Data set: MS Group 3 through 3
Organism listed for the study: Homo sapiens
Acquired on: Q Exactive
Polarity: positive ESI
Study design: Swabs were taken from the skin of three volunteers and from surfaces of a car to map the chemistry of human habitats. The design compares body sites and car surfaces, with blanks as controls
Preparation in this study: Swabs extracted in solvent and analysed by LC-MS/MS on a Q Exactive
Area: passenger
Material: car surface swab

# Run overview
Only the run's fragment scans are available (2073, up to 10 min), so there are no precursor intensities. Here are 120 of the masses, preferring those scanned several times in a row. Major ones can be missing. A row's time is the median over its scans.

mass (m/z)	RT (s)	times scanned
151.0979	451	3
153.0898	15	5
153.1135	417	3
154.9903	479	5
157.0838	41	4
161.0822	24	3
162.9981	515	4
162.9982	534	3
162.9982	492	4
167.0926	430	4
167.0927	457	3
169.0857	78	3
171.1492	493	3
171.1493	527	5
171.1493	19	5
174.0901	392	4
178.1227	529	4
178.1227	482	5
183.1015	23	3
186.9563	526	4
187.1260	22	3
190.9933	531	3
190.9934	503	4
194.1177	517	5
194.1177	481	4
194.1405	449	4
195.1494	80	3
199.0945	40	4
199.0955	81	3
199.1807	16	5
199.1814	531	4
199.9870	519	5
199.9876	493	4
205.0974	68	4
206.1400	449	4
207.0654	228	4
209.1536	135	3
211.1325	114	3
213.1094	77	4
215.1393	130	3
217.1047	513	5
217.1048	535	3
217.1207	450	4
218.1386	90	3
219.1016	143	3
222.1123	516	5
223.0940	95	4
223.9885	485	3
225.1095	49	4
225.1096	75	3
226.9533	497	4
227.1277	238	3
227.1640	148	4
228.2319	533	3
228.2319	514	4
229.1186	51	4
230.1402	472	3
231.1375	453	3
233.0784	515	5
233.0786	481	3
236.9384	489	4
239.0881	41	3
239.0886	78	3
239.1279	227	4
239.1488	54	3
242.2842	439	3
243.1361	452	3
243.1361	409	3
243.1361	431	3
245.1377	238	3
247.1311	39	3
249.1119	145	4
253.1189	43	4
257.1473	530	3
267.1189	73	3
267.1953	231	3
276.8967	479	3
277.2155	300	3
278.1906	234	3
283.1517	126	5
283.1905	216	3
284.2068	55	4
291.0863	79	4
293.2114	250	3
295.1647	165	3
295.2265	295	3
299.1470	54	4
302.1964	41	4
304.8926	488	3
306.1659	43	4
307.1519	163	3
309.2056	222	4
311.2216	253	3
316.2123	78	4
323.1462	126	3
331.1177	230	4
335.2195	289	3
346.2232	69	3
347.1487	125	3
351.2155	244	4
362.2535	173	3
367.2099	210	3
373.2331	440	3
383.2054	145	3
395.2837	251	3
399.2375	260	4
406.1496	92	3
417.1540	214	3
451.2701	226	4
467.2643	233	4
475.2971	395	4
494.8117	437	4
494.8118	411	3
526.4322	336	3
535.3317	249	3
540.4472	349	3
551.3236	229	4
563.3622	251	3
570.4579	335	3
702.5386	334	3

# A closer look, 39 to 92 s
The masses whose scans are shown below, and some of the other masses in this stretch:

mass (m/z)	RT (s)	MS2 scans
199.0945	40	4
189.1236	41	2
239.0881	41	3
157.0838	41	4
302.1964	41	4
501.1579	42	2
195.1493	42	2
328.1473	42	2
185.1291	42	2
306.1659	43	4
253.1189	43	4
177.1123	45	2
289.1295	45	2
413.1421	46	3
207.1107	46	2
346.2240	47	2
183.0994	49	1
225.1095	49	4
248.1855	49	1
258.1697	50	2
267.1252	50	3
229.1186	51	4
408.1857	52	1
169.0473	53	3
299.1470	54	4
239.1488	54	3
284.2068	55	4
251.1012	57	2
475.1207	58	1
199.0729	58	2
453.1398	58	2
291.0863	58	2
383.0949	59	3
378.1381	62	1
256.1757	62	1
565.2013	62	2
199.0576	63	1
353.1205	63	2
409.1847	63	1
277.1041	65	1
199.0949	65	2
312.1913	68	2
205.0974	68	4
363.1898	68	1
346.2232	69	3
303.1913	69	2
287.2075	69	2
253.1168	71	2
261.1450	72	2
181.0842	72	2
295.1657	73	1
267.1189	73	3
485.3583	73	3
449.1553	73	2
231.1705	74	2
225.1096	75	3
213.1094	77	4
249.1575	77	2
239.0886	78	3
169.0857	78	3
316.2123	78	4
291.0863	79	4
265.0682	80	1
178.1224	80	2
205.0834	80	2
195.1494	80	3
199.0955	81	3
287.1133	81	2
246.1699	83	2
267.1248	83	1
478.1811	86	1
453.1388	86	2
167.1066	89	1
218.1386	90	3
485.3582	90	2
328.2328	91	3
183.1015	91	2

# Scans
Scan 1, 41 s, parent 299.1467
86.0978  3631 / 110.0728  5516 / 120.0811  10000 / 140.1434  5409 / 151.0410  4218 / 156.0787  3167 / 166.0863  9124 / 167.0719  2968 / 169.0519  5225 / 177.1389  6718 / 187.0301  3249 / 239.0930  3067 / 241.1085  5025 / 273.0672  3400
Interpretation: By mass alone: 140.1434 C9H18N+, 120.0811 C8H10N+. Commonly read as 120.0811 (phenylalanine immonium), though other structures fit.

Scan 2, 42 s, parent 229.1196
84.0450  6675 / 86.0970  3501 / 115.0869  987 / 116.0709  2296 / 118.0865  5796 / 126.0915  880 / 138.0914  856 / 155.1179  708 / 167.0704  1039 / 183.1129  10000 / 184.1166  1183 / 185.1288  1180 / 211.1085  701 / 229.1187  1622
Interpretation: [M+H]+ of C10H16N2O4; a weak lead is Pyroglutamylvaline, CC(C)C(NC(=O)C1CCC(=O)N1)C(=O)O or something close to it. Confidence 0.59. Likely class: Carboxylic acids and derivatives.
Peak assignments:
  84.0450 C4H6NO+ (loss of C6H11NO3)
  86.0970 C5H12N+ (loss of C5H5NO4)
  115.0869 C5H11N2O+ (loss of C5H6O3)
  116.0709 C5H10NO2+ (loss of C5H7NO2)
  118.0865 C5H12NO2+ (loss of C5H5NO2)
  126.0915 C7H12NO+ (loss of C3H5NO3)
  138.0914 C8H12NO+ (loss of C2H5NO3)
  155.1179 C8H15N2O+ (loss of C2H2O3)
  167.0704 C9H11O3+ (loss of CH6N2O)
  183.1129 C9H15N2O2+ (loss of CH2O2)
  185.1288 C9H17N2O2+ (loss of CO2)
  211.1085 C10H15N2O3+ (loss of H2O)
  229.1187 precursor

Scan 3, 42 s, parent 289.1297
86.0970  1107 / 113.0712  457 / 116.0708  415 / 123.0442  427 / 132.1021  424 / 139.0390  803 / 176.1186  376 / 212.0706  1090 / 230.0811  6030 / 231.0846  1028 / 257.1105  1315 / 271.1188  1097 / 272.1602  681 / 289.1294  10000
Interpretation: Likely formula C14H16N4O3 ([M+H]+, ion C14H17N4O3+). A better scan would help confirm this. Confidence 0.71.
Peak assignments:
  86.0970 C5H12N+
  113.0712 C5H9N2O+ (loss of C9H8N2O2)
  116.0708 C5H10NO2+ (loss of C9H7N3O)
  123.0442 C7H7O2+ (loss of C7H10N4O)
  139.0390 C7H7O3+ (loss of C7H10N4)
  176.1186 C10H14N3+ (loss of C4H3NO3)
  212.0706 C13H10NO2+ (loss of CH7N3O)
  230.0811 C13H12NO3+ (loss of CH5N3)
  271.1188 C14H15N4O2+ (loss of H2O)
  289.1294 precursor

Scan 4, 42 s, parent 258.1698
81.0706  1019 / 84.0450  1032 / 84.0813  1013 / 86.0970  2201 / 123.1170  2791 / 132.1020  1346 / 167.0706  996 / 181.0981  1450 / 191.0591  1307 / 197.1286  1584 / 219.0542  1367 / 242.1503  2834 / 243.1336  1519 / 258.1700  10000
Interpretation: Best ion formula, uncertain: C13H24NO4+.

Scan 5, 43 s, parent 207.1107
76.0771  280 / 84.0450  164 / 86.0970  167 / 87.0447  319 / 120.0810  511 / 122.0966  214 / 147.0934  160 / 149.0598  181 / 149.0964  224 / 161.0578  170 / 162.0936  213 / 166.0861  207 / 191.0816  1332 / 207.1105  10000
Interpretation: Ion formula C9H16N2NaO2+; adduct and structure open. Another ion of the same compound would help confirm this.

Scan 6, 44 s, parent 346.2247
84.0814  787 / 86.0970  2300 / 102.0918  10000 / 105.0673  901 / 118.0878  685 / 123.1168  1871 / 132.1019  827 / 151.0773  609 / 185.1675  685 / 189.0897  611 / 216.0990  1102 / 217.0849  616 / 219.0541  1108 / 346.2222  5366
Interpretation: By mass alone: 132.1019 C6H14NO2+, 123.1168 C9H15+, 102.0918 C5H12NO+, 86.0970 C5H12N+, 84.0814 C5H10N+. Commonly read as 86.0970 (leucine or isoleucine immonium), though other structures fit.

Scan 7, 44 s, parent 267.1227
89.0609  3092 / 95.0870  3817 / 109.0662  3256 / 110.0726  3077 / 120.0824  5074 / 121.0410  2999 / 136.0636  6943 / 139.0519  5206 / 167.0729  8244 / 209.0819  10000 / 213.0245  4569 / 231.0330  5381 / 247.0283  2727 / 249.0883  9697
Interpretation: Unassigned.

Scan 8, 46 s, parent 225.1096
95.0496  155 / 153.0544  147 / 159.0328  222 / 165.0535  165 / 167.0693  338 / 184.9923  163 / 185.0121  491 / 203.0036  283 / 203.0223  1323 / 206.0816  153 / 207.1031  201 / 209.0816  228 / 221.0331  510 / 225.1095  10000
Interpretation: Best ion formula, uncertain: C10H18NaO4+. A better scan would help confirm this.

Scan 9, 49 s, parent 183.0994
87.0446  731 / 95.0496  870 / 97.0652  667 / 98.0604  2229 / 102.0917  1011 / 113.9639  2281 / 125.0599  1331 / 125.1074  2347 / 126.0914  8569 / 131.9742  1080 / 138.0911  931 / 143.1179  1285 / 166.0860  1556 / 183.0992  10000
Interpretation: Ion formula C6H11N6O+; adduct and structure open. Possibly formed in the source.

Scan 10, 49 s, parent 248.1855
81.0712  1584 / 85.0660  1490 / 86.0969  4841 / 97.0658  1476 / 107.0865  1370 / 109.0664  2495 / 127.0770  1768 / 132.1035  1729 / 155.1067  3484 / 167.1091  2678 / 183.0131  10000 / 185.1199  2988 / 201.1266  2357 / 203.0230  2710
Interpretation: Best ion formula, uncertain: C12H26NO4+. A better scan would help confirm this. Some main peaks are unassigned, so the spectrum may be mixed.

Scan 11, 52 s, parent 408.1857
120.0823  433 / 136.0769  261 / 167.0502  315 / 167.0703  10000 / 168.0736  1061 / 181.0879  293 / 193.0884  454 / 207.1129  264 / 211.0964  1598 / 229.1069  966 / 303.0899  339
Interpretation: [M+NH4]+ of C17H26O10; a weak lead is COc1cc(CC(O)CO)cc(OC)c1OC1OC(CO)C(O)C(O)C1O or something close to it. Confidence 0.53.
Peak assignments:
  167.0703 C9H11O3+
  211.0964 C11H15O4+ (loss of C6H15NO6)
  229.1069 C11H17O5+ (loss of C6H13NO5)

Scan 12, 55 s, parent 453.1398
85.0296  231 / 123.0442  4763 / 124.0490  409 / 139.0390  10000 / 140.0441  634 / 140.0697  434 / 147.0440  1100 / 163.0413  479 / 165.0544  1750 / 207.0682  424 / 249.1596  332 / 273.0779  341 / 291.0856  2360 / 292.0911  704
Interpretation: [M+H]+ of C21H24O11; a weak lead is Catechin 7-O-glucopyranoside, OCC1OC(Oc2cc(O)c3c(c2)OC(c2ccc(O)c(O)c2)C(O)C3)C(O)C(O)C1O or something close to it. Confidence 0.50. Likely class: Flavonoids.
Peak assignments:
  123.0442 C7H7O2+
  139.0390 C7H7O3+
  147.0440 C9H7O2+
  165.0544 C9H9O3+
  291.0856 C15H15O6+ (loss of C6H10O5)

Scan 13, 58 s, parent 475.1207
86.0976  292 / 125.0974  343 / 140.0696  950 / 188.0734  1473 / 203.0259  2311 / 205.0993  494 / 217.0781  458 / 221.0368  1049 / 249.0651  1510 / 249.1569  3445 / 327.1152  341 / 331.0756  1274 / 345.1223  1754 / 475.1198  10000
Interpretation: Elutes with scan 12, and the two masses fit one molecule, C21H24O11, as [M+H]+ there and [M+Na]+ here. The ion is then C21H24NaO11+.

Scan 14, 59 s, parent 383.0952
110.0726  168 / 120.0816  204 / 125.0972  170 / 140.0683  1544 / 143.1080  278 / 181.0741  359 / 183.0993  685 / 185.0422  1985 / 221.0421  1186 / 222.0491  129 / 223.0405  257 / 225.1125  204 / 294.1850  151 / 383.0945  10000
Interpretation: Losses from the precursor: C6H10O5 to 221.0421. By mass alone: 120.0816 C8H10N+.

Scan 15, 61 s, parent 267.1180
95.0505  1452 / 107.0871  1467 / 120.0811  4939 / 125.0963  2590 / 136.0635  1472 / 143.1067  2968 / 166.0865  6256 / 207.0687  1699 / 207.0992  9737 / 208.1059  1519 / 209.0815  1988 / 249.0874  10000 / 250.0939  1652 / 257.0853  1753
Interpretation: By mass alone: 120.0811 C8H10N+. Commonly read as 120.0811 (phenylalanine immonium), though other structures fit.

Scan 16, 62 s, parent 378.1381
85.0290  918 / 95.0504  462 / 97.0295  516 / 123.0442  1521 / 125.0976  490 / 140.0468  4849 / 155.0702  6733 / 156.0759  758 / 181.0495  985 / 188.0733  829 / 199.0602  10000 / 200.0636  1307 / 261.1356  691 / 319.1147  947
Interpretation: Glucosyringic acid, COc1cc(C(=O)O)cc(OC)c1OC1OC(CO)C(O)C(O)C1O or a close isomer (C15H20O10, [M+NH4]+). Confidence 0.93. Likely class: Tannins.
Candidates for C15H20O10 [M+NH4]+, with the chance of each:
  Glucosyringic acid, COc1cc(C(=O)O)cc(OC)c1OC1OC(CO)C(O)C(O)C1O, p=40%
  Benzoic acid + 1O, 2MeO, O-Hex, COc1cc(C(=O)OC2OC(CO)C(O)C(O)C2O)cc(OC)c1O, p=12%
  other, p=48%
Peak assignments:
  85.0290 C4H5O2+
  97.0295 C5H5O2+
  123.0442 C7H7O2+
  140.0468 C7H8O3+•
  155.0702 C8H11O3+
  181.0495 C9H9O4+ (loss of C6H15NO6)
  199.0602 C9H11O5+ (loss of C6H13NO5)

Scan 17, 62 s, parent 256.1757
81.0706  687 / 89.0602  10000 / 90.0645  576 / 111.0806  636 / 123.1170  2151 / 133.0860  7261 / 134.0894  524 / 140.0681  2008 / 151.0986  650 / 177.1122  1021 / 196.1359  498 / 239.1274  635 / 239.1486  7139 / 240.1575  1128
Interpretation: [M+NH4]+ of C10H22O6, probably pentaethylene glycol, OCCOCCOCCOCCOCCO. Confidence 0.80. Likely class: Organooxygen compounds.
Candidates for C10H22O6 [M+NH4]+, with the chance of each:
  pentaethylene glycol, OCCOCCOCCOCCOCCO, p=80%
  other, p=20%
Peak assignments:
  81.0706 C6H9+
  89.0602 C4H9O2+ from *CCOCCO
  111.0806 C7H11O+
  123.1170 C9H15+
  133.0860 C6H13O3+ from *CCOCCOCCO
  177.1122 C8H17O4+ from *CCOCCOCCOCCO
  239.1486 C10H23O6+ (loss of NH3)

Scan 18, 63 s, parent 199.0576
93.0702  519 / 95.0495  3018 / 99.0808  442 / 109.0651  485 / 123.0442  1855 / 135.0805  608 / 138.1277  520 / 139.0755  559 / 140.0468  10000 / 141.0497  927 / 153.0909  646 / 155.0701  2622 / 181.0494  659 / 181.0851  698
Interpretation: Best ion formula, uncertain: C7H12NaO5+. This spectrum alone may not be enough to confirm it. Confidence 0.74.
Peak assignments:
  95.0495 C6H7O+
  123.0442 C7H7O2+
  140.0468 C7H8O3+•

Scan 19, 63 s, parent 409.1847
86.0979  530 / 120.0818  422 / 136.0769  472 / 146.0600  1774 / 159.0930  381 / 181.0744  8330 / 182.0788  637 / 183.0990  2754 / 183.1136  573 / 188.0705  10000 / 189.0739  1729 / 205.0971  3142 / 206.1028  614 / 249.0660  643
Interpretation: Best ion formula, uncertain: C19H30NaO8+. This spectrum alone may not be enough to confirm it. Some main peaks are unassigned, so the spectrum may be mixed.

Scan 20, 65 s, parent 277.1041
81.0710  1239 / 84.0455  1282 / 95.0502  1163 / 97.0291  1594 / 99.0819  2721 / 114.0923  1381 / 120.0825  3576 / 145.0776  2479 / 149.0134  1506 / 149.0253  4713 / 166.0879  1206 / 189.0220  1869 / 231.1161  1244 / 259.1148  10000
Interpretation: Appears at about the same time as scan 17, and together they fit one molecule, C10H22O6, as [M+NH4]+ there and [M+K]+ here. Going by this scan only: By mass alone: 97.0291 C5H5O2+.

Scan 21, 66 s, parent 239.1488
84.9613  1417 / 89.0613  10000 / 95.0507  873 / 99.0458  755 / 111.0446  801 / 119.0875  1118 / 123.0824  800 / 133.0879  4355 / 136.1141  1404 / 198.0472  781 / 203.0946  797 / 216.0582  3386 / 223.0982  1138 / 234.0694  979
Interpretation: Best ion formula, uncertain: C10H23O6+. Possibly formed in the source. Some main peaks are unassigned, so the spectrum may be mixed.

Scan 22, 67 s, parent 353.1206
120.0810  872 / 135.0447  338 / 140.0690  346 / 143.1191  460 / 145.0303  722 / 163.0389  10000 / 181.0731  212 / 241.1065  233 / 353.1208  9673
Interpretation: [M+Na]+ of C15H22O8; probably COc1cc(CCO)ccc1OC1OC(CO)C(O)C(O)C1O or a near isomer. Confidence 0.72. Likely class: Organooxygen compounds. Another ion of the same compound would help confirm this.
Peak assignments:
  163.0389 C9H7O3+
  353.1208 precursor

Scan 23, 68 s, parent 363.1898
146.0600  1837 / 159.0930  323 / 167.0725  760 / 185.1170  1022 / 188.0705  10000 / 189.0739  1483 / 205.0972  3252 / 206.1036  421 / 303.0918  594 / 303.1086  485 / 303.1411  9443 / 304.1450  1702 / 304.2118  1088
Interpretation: Best ion formula, uncertain: C19H27N2O5+. Confidence 0.73.
Peak assignments:
  146.0600 C9H8NO+
  185.1170 C10H17O3+ (loss of C9H10N2O2)
  188.0705 C11H10NO2+ (loss of C8H17NO3)
  205.0972 C11H13N2O2+ (loss of C8H14O3)

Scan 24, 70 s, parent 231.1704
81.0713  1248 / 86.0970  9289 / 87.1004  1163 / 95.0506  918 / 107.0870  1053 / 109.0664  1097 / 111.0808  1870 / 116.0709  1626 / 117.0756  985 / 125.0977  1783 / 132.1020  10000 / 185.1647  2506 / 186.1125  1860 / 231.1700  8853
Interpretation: Likely formula C11H22N2O3 ([M+H]+, ion C11H23N2O3+). A better scan would help confirm this. Confidence 0.88.
Peak assignments:
  86.0970 C5H12N+ (loss of C6H11NO3)
  111.0808 C7H11O+ (loss of C4H12N2O2)
  116.0709 C5H10NO2+ (loss of C6H13NO)
  132.1020 C6H14NO2+ (loss of C5H9NO)
  185.1647 C10H21N2O+ (loss of CH2O2)
  186.1125 C9H16NO3+ (loss of C2H7N)
  231.1700 precursor

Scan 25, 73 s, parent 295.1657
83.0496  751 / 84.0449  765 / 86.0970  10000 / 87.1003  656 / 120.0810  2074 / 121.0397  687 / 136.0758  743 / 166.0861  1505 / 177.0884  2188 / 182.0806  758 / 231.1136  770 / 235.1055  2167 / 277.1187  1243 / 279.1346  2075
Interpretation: [M+H]+ of C15H22N2O4; a weak lead is H-Leu-Tyr-OH, CC(C)CC(N)C(=O)NC(Cc1ccc(O)cc1)C(=O)O or something close to it. Confidence 0.51. Likely class: Carboxylic acids and derivatives.
Peak assignments:
  83.0496 C5H7O+
  84.0449 C4H6NO+
  86.0970 C5H12N+
  120.0810 C8H10N+ (loss of C7H13NO4)
  121.0397 C6H5N2O+ (loss of C9H18O3)
  136.0758 C8H10NO+ (loss of C7H13NO3)
  166.0861 C9H12NO2+ (loss of C6H11NO2)
  182.0806 C9H12NO3+ (loss of C6H11NO)
  231.1136 C13H15N2O2+
  279.1346 C14H19N2O4+ (loss of CH4)

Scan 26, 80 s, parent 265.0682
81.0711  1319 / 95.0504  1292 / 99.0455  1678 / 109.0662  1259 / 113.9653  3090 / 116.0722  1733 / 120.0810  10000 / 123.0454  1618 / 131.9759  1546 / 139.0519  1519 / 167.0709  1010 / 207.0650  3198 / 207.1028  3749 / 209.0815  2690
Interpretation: By mass alone: 167.0709 C9H11O3+.

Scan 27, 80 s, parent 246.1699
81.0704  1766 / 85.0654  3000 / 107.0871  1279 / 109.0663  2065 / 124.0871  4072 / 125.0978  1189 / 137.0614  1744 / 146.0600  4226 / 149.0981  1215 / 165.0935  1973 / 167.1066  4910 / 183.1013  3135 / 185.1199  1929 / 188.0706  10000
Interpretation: Best ion formula, uncertain: C12H24NO4+. Some main peaks are unassigned, so the spectrum may be mixed.

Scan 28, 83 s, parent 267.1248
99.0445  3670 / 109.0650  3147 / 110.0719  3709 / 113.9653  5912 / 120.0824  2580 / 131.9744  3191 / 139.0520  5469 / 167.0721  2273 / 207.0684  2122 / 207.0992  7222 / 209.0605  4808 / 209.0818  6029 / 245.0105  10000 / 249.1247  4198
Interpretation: By mass alone: 109.0650 C7H9O+, 99.0445 C5H7O2+.

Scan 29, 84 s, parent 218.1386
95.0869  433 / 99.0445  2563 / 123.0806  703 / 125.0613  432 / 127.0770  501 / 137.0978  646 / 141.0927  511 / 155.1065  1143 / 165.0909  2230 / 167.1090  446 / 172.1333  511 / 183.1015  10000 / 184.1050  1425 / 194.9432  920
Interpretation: Likely formula C10H16O4 ([M+NH4]+, ion C10H20NO4+). Another ion of the same compound would help confirm this. Confidence 0.81.
Peak assignments:
  99.0445 C5H7O2+ (loss of C5H13NO2)
  155.1065 C9H15O2+ (loss of CH5NO2)
  165.0909 C10H13O2+ (loss of 2 H2O + NH3)
  172.1333 C9H18NO2+ (loss of CH2O2)
  183.1015 C10H15O3+ (loss of H2O + NH3)

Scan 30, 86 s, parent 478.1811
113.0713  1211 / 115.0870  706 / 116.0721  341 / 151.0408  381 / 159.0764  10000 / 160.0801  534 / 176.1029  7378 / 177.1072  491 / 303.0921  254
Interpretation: By mass alone: 159.0764 C6H11N2O3+, 115.0870 C5H11N2O+, 113.0713 C5H9N2O+.

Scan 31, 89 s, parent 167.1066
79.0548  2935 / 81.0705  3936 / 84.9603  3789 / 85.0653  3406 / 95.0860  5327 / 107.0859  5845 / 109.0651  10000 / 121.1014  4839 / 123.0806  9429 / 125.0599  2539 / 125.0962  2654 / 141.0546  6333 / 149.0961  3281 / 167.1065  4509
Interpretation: Losses from the precursor: H2O to 149.0961, C3H6 to 125.0599, CH2O2 to 121.1014, C2H4O2 to 107.0859. By mass alone: 125.0599 C7H9O2+, 121.1014 C9H13+, 109.0651 C7H9O+, 107.0859 C8H11+, 95.0860 C7H11+, 85.0653 C5H9O+, 81.0705 C6H9+, 79.0548 C6H7+.

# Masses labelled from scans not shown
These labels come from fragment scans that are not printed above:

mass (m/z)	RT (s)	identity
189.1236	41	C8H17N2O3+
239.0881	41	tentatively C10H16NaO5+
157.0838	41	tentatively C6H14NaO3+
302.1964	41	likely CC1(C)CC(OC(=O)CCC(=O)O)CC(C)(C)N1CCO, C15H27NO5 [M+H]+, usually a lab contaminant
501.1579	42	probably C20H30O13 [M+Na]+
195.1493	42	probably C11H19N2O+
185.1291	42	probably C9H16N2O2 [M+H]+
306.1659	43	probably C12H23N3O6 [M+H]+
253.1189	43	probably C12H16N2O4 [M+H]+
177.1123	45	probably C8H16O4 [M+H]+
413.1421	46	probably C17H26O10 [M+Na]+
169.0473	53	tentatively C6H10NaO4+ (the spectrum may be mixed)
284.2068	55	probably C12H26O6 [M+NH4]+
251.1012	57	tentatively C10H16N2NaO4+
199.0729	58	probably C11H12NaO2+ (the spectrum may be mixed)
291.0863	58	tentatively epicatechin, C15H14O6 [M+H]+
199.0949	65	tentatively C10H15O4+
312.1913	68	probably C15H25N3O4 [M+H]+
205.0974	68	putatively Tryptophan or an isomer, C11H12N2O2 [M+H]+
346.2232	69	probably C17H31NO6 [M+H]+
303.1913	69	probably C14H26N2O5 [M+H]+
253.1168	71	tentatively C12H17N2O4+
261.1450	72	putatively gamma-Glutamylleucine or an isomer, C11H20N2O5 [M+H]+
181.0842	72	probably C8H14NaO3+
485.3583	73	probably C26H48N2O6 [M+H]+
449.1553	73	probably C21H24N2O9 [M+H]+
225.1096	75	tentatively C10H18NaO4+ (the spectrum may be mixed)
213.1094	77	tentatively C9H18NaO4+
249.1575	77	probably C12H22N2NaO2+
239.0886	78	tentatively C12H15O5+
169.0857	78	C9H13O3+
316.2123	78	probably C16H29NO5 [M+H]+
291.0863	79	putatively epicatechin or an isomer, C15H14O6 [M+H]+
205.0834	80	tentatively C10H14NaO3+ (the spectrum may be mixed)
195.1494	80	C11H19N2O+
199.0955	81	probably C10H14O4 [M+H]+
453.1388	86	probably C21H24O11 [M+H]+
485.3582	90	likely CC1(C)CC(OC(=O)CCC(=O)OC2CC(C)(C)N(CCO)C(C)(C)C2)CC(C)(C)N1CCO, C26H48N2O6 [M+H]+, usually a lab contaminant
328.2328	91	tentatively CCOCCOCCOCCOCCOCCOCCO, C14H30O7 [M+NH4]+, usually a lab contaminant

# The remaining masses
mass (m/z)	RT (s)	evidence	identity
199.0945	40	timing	probably [M+Na]+ of the molecule that gives 177.1123 (C8H16O4)
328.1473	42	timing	probably [M+Na]+ of the molecule that gives 306.1659 (C12H23N3O6)
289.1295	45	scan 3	probably C14H16N4O3 [M+H]+
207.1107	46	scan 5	probably C9H16N2NaO2+
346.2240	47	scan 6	unlabelled
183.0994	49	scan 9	probably C6H11N6O+
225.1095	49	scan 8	tentatively C10H18NaO4+
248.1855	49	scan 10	tentatively C12H26NO4+ (the spectrum may be mixed)
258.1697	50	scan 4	tentatively C13H24NO4+
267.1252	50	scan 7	unlabelled
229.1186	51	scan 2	tentatively Pyroglutamylvaline or an isomer, C10H16N2O4 [M+H]+
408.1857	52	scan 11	tentatively COc1cc(CC(O)CO)cc(OC)c1OC1OC(CO)C(O)C(O)C1O or an isomer, C17H26O10 [M+NH4]+
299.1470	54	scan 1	unlabelled
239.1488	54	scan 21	tentatively C10H23O6+ (the spectrum may be mixed)
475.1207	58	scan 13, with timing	probably [M+Na]+ of the molecule that gives 453.1398 (tentatively Catechin 7-O-glucopyranoside or an isomer)
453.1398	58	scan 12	tentatively Catechin 7-O-glucopyranoside or an isomer, C21H24O11 [M+H]+
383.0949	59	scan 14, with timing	probably [M+Na]+ of the molecule that gives 378.1381 (Glucosyringic acid or an isomer)
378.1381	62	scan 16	Glucosyringic acid or an isomer, C15H20O10 [M+NH4]+
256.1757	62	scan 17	likely pentaethylene glycol, C10H22O6 [M+NH4]+, usually a lab contaminant
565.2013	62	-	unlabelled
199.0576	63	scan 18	tentatively C7H12NaO5+
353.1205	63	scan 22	likely COc1cc(CCO)ccc1OC1OC(CO)C(O)C(O)C1O or an isomer, C15H22O8 [M+Na]+
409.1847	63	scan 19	tentatively C19H30NaO8+ (the spectrum may be mixed)
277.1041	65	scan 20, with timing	probably [M+K]+ of the molecule that gives 256.1757 (likely pentaethylene glycol), usually a lab contaminant
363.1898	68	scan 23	tentatively C19H27N2O5+
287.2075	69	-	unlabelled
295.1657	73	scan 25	tentatively H-Leu-Tyr-OH or an isomer, C15H22N2O4 [M+H]+
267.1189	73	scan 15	unlabelled
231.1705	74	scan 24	probably C11H22N2O3 [M+H]+
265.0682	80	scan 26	unlabelled
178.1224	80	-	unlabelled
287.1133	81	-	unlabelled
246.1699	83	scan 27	tentatively C12H24NO4+ (the spectrum may be mixed)
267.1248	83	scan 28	unlabelled
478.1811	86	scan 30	unlabelled
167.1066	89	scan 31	unlabelled
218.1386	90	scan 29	probably C10H16O4 [M+NH4]+
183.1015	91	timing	probably [M+H-H2O]+ of the molecule that gives 218.1386 (C10H16O4)

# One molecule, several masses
- At 43 s, 2 masses probably come from one molecule, C12H23N3O6: 306.1659 [M+H]+ and 328.1473 [M+Na]+.
- At 45 s, 2 masses probably come from one molecule, C8H16O4: 177.1123 [M+H]+ and 199.0945 [M+Na]+.
- At 58 s, 2 masses probably come from one molecule, tentatively Catechin 7-O-glucopyranoside or an isomer (C21H24O11): 453.1398 [M+H]+ and 475.1207 [M+Na]+.
- At 62 s, 2 masses probably come from one molecule, Glucosyringic acid or an isomer (C15H20O10): 378.1381 [M+NH4]+ and 383.0949 [M+Na]+.
- At 62 s, 2 masses probably come from one molecule, likely pentaethylene glycol (C10H22O6), usually a lab contaminant: 256.1757 [M+NH4]+ and 277.1041 [M+K]+.
- At 90 s, 2 masses probably come from one molecule, C10H16O4: 218.1386 [M+NH4]+ and 183.1015 [M+H-H2O]+.